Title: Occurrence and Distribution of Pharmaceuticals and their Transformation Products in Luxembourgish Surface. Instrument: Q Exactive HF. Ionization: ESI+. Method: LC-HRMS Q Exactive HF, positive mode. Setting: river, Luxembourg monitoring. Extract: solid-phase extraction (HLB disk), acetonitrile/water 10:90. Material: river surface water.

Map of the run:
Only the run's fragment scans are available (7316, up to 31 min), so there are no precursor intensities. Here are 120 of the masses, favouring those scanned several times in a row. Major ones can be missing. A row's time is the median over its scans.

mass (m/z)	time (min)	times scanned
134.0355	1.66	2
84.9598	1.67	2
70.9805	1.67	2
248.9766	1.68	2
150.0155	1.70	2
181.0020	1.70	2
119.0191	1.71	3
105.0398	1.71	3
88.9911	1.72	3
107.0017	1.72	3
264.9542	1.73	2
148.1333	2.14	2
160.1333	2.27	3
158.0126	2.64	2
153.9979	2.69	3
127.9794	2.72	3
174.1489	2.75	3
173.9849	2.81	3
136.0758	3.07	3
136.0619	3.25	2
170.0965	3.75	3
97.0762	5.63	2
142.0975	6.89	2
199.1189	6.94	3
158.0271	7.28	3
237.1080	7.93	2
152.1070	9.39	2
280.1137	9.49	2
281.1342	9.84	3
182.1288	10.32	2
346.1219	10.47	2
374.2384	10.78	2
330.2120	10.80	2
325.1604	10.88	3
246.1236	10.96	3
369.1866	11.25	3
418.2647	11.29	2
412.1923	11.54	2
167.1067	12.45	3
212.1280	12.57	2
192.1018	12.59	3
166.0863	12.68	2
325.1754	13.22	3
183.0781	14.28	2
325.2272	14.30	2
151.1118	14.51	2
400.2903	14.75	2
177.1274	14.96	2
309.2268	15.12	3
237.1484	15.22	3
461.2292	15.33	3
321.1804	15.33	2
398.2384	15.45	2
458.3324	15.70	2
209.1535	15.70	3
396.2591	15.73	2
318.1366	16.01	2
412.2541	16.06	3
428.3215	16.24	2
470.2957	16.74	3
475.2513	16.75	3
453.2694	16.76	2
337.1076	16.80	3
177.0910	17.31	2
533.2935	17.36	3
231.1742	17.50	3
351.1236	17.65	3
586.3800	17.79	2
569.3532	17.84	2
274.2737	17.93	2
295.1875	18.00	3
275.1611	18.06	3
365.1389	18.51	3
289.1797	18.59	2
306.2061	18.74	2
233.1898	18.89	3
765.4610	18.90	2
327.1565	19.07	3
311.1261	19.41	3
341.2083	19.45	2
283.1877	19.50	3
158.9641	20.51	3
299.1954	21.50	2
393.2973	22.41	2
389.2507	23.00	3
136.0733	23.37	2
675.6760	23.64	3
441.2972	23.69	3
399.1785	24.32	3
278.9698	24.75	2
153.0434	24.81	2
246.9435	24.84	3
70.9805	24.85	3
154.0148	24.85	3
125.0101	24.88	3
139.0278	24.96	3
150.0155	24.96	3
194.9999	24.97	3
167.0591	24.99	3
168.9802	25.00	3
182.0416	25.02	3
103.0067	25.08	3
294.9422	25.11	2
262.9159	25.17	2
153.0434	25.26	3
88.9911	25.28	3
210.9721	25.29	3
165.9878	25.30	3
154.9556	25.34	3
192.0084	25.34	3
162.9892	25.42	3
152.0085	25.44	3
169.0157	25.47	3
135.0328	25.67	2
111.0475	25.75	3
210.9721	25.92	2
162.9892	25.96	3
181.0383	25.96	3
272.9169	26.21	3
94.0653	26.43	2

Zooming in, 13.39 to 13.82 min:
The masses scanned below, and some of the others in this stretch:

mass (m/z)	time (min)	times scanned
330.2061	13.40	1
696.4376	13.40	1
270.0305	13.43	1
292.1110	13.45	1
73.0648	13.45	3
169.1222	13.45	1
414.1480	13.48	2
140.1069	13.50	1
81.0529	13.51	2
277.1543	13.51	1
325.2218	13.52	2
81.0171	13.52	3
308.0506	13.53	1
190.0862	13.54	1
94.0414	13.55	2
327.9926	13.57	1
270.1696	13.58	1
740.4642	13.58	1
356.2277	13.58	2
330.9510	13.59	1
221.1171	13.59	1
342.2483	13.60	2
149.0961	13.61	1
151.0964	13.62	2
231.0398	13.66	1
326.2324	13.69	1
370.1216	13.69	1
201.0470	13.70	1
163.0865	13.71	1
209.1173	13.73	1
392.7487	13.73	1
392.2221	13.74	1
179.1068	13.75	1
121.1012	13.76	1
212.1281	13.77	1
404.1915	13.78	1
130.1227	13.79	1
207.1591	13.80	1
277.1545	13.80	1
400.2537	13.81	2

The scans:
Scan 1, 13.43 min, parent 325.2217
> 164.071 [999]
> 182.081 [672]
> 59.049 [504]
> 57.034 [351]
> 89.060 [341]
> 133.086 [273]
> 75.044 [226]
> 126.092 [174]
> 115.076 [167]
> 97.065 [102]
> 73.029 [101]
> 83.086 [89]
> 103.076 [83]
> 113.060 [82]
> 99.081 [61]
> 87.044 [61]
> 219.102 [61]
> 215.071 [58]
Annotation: C15H33O7+; most likely C15H32O7 as [M+H]+. No structure assigned. This scan alone may not settle the call. Confidence 0.77.
Fragment ions: m/z 133.086 C6H13O3+; m/z 115.076 C6H11O2+; m/z 113.060 C6H9O2+; m/z 103.076 C5H11O2+; m/z 99.081 C6H11O+; m/z 97.065 C6H9O+; m/z 89.060 C4H9O2+; m/z 87.044 C4H7O2+; m/z 83.086 C6H11+; m/z 75.044 C3H7O2+; m/z 73.029 C3H5O2+; m/z 59.049 C3H7O+; m/z 57.034 C3H5O+

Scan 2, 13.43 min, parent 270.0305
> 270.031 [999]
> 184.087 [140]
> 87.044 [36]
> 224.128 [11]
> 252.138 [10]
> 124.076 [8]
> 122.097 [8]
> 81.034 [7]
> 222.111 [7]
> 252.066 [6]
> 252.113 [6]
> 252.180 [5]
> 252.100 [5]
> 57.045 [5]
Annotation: Not annotated.

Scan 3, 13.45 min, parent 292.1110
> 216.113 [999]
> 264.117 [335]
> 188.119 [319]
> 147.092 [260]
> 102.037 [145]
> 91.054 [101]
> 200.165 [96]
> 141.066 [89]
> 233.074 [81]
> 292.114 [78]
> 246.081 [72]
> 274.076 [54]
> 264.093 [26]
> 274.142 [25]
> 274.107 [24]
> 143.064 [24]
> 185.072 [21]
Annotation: C14H18N3O2S+; most likely C14H17N3O2S as [M+H]+. No structure assigned. Confidence 0.72.
Fragment ions: m/z 292.114 C14H18N3O2S+ (precursor); m/z 264.117 C13H18N3OS+ (loss of CO); m/z 233.074 C12H13N2OS+ (loss of C2H5NO); m/z 216.113 C12H14N3O+ (loss of C2H4OS); m/z 188.119 C11H14N3+; m/z 147.092 C9H11N2+; m/z 141.066 C6H9N2O2+; m/z 102.037 C4H8NS+; m/z 91.054 C7H7+

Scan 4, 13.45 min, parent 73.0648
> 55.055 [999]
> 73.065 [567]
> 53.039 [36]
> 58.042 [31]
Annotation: C4H9O+; most likely C4H8O as [M+H]+. No structure assigned. Confidence 0.95.
Structure candidates for C4H8O [M+H]+, most likely first: Butanone, CCC(C)=O: 47%; 2-methylpropanal, CC(C)C=O: 11%; none of these: 42%
Fragment ions: m/z 73.065 C4H9O+ (precursor); m/z 55.055 C4H7+ (loss of H2O)

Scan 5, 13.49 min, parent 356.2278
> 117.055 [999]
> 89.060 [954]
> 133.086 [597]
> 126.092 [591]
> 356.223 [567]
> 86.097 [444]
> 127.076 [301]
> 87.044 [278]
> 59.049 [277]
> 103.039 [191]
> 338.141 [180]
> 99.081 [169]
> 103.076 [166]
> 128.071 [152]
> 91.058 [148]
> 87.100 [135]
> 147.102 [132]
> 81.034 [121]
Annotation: Tentative formulas, best first: C15H34NO8+, score 0.74. Under C15H34NO8+: peaks explained: 147.102 C7H15O3+, 133.086 C6H13O3+, 127.076 C7H11O2+, 117.055 C5H9O3+, 103.076 C5H11O2+, 103.039 C4H7O3+, 99.081 C6H11O+, 89.060 C4H9O2+, 87.044 C4H7O2+, 81.034 C5H5O+, 59.049 C3H7O+.

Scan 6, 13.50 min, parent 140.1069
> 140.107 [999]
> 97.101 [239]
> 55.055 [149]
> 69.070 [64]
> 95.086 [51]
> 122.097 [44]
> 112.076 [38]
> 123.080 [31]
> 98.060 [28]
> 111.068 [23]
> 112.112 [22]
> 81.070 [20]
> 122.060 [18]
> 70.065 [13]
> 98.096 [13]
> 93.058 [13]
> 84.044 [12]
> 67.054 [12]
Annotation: Ion formula C8H14NO+; adduct and structure open. Confidence 1.00.
Fragment ions: m/z 140.107 C8H14NO+ (precursor); m/z 123.080 C8H11O+ (loss of NH3); m/z 122.097 C8H12N+ (loss of H2O); m/z 112.112 C7H14N+ (loss of CO); m/z 112.076 C6H10NO+ (loss of C2H4); m/z 98.096 C6H12N+ (loss of C2H2O); m/z 98.060 C5H8NO+ (loss of C3H6); m/z 97.101 C7H13+ (loss of HNCO); m/z 95.086 C7H11+ (loss of CH3NO); m/z 84.044 C4H6NO+ (loss of C4H8); m/z 81.070 C6H9+ (loss of C2H5NO); m/z 70.065 C4H8N+ (loss of C4H6O); m/z 69.070 C5H9+ (loss of C3H5NO); m/z 67.054 C5H7+ (loss of C3H7NO); m/z 55.055 C4H7+ (loss of C4H7NO)

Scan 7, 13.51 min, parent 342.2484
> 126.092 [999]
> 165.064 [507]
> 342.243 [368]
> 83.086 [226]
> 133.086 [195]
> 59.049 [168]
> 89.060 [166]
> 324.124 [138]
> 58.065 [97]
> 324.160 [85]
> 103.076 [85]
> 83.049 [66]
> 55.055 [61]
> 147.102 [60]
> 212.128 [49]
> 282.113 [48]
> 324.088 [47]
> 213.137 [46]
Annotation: Ion formula probably C15H36NO7+. Confidence 0.87. Class: Organooxygen compounds. This scan alone may not settle the call.
Fragment ions: m/z 147.102 C7H15O3+; m/z 133.086 C6H13O3+; m/z 103.076 C5H11O2+; m/z 89.060 C4H9O2+; m/z 83.086 C6H11+; m/z 83.049 C5H7O+; m/z 59.049 C3H7O+; m/z 55.055 C4H7+

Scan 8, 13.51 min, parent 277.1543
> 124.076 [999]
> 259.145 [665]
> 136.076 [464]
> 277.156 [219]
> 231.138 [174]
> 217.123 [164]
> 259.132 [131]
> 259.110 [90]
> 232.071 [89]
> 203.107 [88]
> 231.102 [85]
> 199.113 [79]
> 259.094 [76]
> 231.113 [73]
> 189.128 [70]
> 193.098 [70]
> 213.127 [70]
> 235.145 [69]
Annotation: Ion formula probably C15H21N2O3+. This ion alone may not settle the call. Confidence 0.83.
Fragment ions: m/z 277.156 C15H21N2O3+ (precursor); m/z 259.145 C15H19N2O2+ (loss of H2O); m/z 235.145 C13H19N2O2+ (loss of C2H2O); m/z 231.113 C13H15N2O2+ (loss of C2H6O); m/z 231.102 C14H15O3+ (loss of CH6N2); m/z 217.123 C14H17O2+ (loss of CH4N2O); m/z 203.107 C13H15O2+ (loss of C2H6N2O); m/z 199.113 C14H15O+ (loss of CH6N2O2); m/z 193.098 C10H13N2O2+ (loss of C5H8O); m/z 189.128 C13H17O+ (loss of C2H4N2O2); m/z 136.076 C8H10NO+; m/z 124.076 C7H10NO+

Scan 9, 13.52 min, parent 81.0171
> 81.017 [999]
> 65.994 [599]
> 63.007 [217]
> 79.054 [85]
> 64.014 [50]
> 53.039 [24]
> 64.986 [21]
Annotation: Precursor loses H2O to 63.007.

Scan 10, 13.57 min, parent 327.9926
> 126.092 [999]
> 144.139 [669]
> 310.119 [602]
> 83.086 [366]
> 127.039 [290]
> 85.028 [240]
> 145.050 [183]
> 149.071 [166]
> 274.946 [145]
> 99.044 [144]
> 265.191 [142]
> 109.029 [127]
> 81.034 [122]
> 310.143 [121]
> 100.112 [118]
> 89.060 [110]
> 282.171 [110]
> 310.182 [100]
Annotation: Fragments with one fitting formula: 127.039 C6H7O3+, 126.092 C7H12NO+, 109.029 C6H5O2+, 100.112 C6H14N+, 99.044 C5H7O2+, 89.060 C4H9O2+, 85.028 C4H5O2+, 83.086 C6H11+, 81.034 C5H5O+.

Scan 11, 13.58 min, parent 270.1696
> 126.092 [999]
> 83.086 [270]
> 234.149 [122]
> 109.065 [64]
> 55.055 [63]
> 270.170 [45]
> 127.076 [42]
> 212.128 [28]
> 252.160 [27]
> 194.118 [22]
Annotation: C14H24NO4+; most likely C14H23NO4 as [M+H]+. No structure assigned. Confidence 0.76.
Fragment ions: m/z 270.170 C14H24NO4+ (precursor); m/z 234.149 C14H20NO2+ (loss of 2 H2O); m/z 127.076 C7H11O2+; m/z 126.092 C7H12NO+; m/z 109.065 C7H9O+; m/z 83.086 C6H11+; m/z 55.055 C4H7+

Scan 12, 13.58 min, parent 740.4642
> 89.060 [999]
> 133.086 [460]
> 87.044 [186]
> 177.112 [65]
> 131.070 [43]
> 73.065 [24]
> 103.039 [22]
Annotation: [M+NH4]+ of C32H66O17, probably HO-PEG16-OH, OCCOCCOCCOCCOCCOCCOCCOCCOCCOCCOCCOCCOCCOCCOCCOCCO. Confidence 0.84.
Structure candidates for C32H66O17 [M+NH4]+, most likely first: HO-PEG16-OH, OCCOCCOCCOCCOCCOCCOCCOCCOCCOCCOCCOCCOCCOCCOCCOCCO: 84%; none of these: 16%
Fragment ions: m/z 177.112 C8H17O4+ (piece *CCOCCOCCOCCO); m/z 133.086 C6H13O3+ (piece *CCOCCOCCO); m/z 131.070 C6H11O3+; m/z 89.060 C4H9O2+ (piece *CCOCCO); m/z 87.044 C4H7O2+

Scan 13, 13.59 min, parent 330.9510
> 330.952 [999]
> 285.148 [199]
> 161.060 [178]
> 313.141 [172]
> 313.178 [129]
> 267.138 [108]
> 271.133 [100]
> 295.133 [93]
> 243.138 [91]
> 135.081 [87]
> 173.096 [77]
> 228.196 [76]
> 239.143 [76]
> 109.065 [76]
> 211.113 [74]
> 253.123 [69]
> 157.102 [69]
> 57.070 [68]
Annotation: Ion formula probably C8H11Cl3NaO6+. This ion alone may not settle the call.

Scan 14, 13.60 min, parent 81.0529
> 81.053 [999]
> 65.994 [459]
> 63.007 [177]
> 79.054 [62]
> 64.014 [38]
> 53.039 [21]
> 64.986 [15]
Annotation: Ion formula probably C5H6N+. What was isolated is the M+1 isotope of that ion.

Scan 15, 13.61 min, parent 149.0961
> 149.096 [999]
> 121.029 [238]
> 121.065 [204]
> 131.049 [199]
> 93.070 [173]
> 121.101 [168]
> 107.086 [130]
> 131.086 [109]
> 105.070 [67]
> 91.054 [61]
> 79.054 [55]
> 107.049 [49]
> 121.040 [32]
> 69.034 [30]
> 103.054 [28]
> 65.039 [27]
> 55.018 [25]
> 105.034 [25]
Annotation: Ion formula C10H13O+; adduct and structure open. Confidence 1.00.
Fragment ions: m/z 149.096 C10H13O+ (precursor); m/z 131.086 C10H11+ (loss of H2O); m/z 121.101 C9H13+ (loss of CO); m/z 121.065 C8H9O+ (loss of C2H4); m/z 107.086 C8H11+ (loss of C2H2O); m/z 107.049 C7H7O+ (loss of C3H6); m/z 105.070 C8H9+ (loss of C2H4O); m/z 105.034 C7H5O+ (loss of C3H8); m/z 103.054 C8H7+ (loss of C2H6O); m/z 93.070 C7H9+ (loss of C3H4O); m/z 91.054 C7H7+ (loss of C3H6O); m/z 79.054 C6H7+ (loss of C4H6O); m/z 69.034 C4H5O+ (loss of C6H8); m/z 65.039 C5H5+ (loss of C5H8O); m/z 55.018 C3H3O+ (loss of C7H10)

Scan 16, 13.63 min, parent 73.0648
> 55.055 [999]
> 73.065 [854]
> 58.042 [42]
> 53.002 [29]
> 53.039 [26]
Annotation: C4H9O+; most likely C4H8O as [M+H]+. No structure assigned. Confidence 0.95. Class: Organooxygen compounds.
Structure candidates for C4H8O [M+H]+, most likely first: Butanone, CCC(C)=O: 47%; 2-methylpropanal, CC(C)C=O: 11%; none of these: 42%
Fragment ions: m/z 73.065 C4H9O+ (precursor); m/z 55.055 C4H7+ (loss of H2O)

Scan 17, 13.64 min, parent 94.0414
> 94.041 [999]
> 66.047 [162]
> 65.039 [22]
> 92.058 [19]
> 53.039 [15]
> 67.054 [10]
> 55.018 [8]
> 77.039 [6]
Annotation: Precursor loses CO to 66.047. Fragments with one fitting formula: 65.039 C5H5+, 55.018 C3H3O+, 53.039 C4H5+.

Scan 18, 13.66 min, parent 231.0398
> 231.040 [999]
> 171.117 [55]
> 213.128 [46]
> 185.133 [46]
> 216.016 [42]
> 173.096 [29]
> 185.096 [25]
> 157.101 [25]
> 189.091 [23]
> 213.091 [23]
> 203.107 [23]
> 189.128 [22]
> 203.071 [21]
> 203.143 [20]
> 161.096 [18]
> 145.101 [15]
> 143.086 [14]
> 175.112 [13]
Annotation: No confident match or formula.

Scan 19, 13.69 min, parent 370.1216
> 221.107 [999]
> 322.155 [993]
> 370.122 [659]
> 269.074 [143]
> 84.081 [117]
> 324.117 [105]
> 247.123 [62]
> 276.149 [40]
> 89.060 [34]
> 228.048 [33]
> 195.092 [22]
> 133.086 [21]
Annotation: C19H20N3O3S+; most likely C19H19N3O3S as [M+H]+. No structure assigned. Confidence 0.97. Class: Benzothiazepines.
Structure candidates for C19H19N3O3S [M+H]+, most likely first: O=C(O)CN1CCN(C2=Nc3ccccc3S(=O)c3ccccc32)CC1 (in silico): 22%; none of these: 78%
Fragment ions: m/z 370.122 C19H20N3O3S+ (precursor); m/z 324.117 C18H18N3OS+ (loss of CH2O2); m/z 322.155 C19H20N3O2+ (loss of OS); m/z 276.149 C18H18N3+ (loss of CH2O3S); m/z 269.074 C15H13N2OS+; m/z 247.123 C17H15N2+; m/z 221.107 C15H13N2+; m/z 84.081 C5H10N+

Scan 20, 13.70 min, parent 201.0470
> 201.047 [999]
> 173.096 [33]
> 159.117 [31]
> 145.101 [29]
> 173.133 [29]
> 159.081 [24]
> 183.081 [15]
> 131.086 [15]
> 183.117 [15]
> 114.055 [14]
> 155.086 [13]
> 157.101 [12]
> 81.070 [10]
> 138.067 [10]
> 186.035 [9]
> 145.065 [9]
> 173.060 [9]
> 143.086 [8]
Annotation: No annotation.

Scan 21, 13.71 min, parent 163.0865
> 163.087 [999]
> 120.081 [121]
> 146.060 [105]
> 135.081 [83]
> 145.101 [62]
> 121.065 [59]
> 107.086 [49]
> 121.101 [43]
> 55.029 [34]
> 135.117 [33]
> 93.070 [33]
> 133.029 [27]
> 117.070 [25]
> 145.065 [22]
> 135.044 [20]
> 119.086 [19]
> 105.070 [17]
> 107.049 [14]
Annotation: C9H11N2O+; most likely C9H10N2O as [M+H]+. No structure assigned. Confidence 0.75.
Structure candidates for C9H10N2O [M+H]+, most likely first: Aminorex, NC1=NCC(c2ccccc2)O1: 34%; 1,2,4,5-tetrahydro-2,4-benzodiazepin-3-one, O=C1NCc2ccccc2CN1: 21%; none of these: 45%
Fragment ions: m/z 163.087 C9H11N2O+ (precursor); m/z 146.060 C9H8NO+ (loss of NH3); m/z 121.065 C8H9O+ (loss of CH2N2); m/z 120.081 C8H10N+ (loss of HNCO); m/z 107.086 C8H11+ (loss of CN2O); m/z 107.049 C7H7O+ (loss of C2H4N2); m/z 105.070 C8H9+ (loss of CH2N2O); m/z 93.070 C7H9+ (loss of C2H2N2O); m/z 55.029 C2H3N2+

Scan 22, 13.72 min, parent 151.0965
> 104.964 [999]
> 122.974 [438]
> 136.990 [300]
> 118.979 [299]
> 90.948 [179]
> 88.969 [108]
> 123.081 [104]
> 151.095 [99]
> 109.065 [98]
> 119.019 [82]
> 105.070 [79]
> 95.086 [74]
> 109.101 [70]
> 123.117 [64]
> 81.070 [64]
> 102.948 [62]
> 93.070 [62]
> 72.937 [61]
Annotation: C6H15O4+; most likely C6H14O4 as [M+H]+. No structure assigned. Much of the strong signal is not assigned to this ion.

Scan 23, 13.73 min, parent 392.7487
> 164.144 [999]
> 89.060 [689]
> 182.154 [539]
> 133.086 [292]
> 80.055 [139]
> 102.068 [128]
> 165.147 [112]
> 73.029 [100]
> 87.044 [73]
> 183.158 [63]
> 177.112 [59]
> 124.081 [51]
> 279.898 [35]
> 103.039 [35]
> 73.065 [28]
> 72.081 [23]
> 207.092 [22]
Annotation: Fragments with one fitting formula: 164.144 C11H18N+, 133.086 C6H13O3+, 89.060 C4H9O2+, 87.044 C4H7O2+, 73.029 C3H5O2+.

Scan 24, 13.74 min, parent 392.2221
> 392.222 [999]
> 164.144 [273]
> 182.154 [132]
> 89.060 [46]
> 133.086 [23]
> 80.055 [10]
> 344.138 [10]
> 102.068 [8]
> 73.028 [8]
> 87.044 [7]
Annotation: Ion formula C25H30NO3+; adduct and structure open. Confidence 1.00. Class: Benzene and substituted derivatives.
Fragment ions: m/z 392.222 C25H30NO3+ (precursor); m/z 182.154 C11H20NO+; m/z 164.144 C11H18N+

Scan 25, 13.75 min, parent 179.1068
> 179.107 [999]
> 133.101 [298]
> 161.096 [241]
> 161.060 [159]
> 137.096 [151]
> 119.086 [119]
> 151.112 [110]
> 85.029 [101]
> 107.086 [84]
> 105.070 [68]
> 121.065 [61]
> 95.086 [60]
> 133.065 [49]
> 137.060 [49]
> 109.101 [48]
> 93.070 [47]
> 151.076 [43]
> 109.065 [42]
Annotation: C11H15O2+; most likely C11H14O2 as [M+H]+. No structure assigned. Confidence 0.76.
Structure candidates, most likely first: Loliolide, CC1(C)CC(O)CC2(C)OC(=O)C=C12 as [M+H-H2O]+: 19%; 4a,7-dimethyl-6,8a-dihydro-5H-chromen-2-one, CC1=CC2OC(=O)C=CC2(C)CC1 as [M+H]+: 4%; none of these: 77%
Fragment ions: m/z 179.107 C11H15O2+ (precursor); m/z 161.096 C11H13O+ (loss of H2O); m/z 151.112 C10H15O+ (loss of CO); m/z 151.076 C9H11O2+ (loss of C2H4); m/z 137.096 C9H13O+ (loss of C2H2O); m/z 137.060 C8H9O2+ (loss of C3H6); m/z 133.101 C10H13+ (loss of CH2O2); m/z 133.065 C9H9O+ (loss of C2H6O); m/z 121.065 C8H9O+ (loss of C3H6O); m/z 119.086 C9H11+ (loss of C2H4O2); m/z 109.101 C8H13+ (loss of C3H2O2); m/z 109.065 C7H9O+ (loss of C4H6O); m/z 107.086 C8H11+ (loss of C3H4O2); m/z 105.070 C8H9+ (loss of C3H6O2); m/z 95.086 C7H11+ (loss of C4H4O2); m/z 93.070 C7H9+ (loss of C4H6O2); m/z 85.029 C4H5O2+ (loss of C7H10)

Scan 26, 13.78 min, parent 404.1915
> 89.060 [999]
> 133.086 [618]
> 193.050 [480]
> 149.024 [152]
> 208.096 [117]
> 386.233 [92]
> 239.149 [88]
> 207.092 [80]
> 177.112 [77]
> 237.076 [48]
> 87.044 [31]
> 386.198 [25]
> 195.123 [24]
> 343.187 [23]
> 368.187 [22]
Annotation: C18H30NO9+; most likely C18H26O9 as [M+NH4]+. No structure assigned. Confidence 0.91. Class: Benzene and substituted derivatives.
Structure candidates for C18H26O9 [M+NH4]+, most likely first: O=C(O)c1ccccc1C(=O)OCCOCCOCCOCCOCCO (in silico): 13%; none of these: 87%
Fragment ions: m/z 239.149 C10H23O6+; m/z 193.050 C10H9O4+; m/z 177.112 C8H17O4+; m/z 149.024 C8H5O3+; m/z 133.086 C6H13O3+; m/z 89.060 C4H9O2+

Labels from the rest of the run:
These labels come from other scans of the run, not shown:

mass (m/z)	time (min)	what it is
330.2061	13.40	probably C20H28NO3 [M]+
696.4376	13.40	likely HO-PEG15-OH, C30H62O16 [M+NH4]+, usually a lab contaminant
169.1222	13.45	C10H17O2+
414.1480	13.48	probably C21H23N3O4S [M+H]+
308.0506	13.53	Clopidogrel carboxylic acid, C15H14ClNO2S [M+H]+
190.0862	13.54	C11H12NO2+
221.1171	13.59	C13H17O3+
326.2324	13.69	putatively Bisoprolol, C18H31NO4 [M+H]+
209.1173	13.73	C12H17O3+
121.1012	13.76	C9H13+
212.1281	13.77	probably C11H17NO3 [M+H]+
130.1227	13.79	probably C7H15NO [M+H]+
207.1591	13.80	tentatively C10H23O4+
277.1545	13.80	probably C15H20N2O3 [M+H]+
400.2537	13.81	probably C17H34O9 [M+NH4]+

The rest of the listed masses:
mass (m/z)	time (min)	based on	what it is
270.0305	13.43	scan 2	no label
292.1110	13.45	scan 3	probably C14H17N3O2S [M+H]+
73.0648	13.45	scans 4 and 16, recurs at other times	probably C4H8O [M+H]+ (perhaps background, or a peak's tail)
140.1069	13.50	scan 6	C8H14NO+
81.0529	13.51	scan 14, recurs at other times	perhaps an isotope peak of C5H6N+ (perhaps background, or a peak's tail)
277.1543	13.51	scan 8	tentatively C15H21N2O3+
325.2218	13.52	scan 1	probably C15H32O7 [M+H]+
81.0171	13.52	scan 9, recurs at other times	no label (perhaps background, or a peak's tail)
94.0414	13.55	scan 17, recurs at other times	no label (perhaps background, or a peak's tail)
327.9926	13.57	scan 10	no label
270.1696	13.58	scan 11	probably C14H23NO4 [M+H]+
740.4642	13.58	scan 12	likely HO-PEG16-OH, C32H66O17 [M+NH4]+, usually a lab contaminant
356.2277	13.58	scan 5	no label
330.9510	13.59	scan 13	tentatively C8H11Cl3NaO6+
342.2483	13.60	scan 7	tentatively C15H36NO7+
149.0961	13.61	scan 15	C10H13O+
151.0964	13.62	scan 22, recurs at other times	probably C6H14O4 [M+H]+ (the spectrum may be mixed) (perhaps background, or a peak's tail)
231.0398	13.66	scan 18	no label
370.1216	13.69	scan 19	probably C19H19N3O3S [M+H]+
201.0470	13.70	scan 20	no label
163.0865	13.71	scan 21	probably C9H10N2O [M+H]+
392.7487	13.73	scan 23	no label
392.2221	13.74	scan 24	C25H30NO3+
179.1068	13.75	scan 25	probably C11H14O2 [M+H]+
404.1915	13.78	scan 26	probably C18H26O9 [M+NH4]+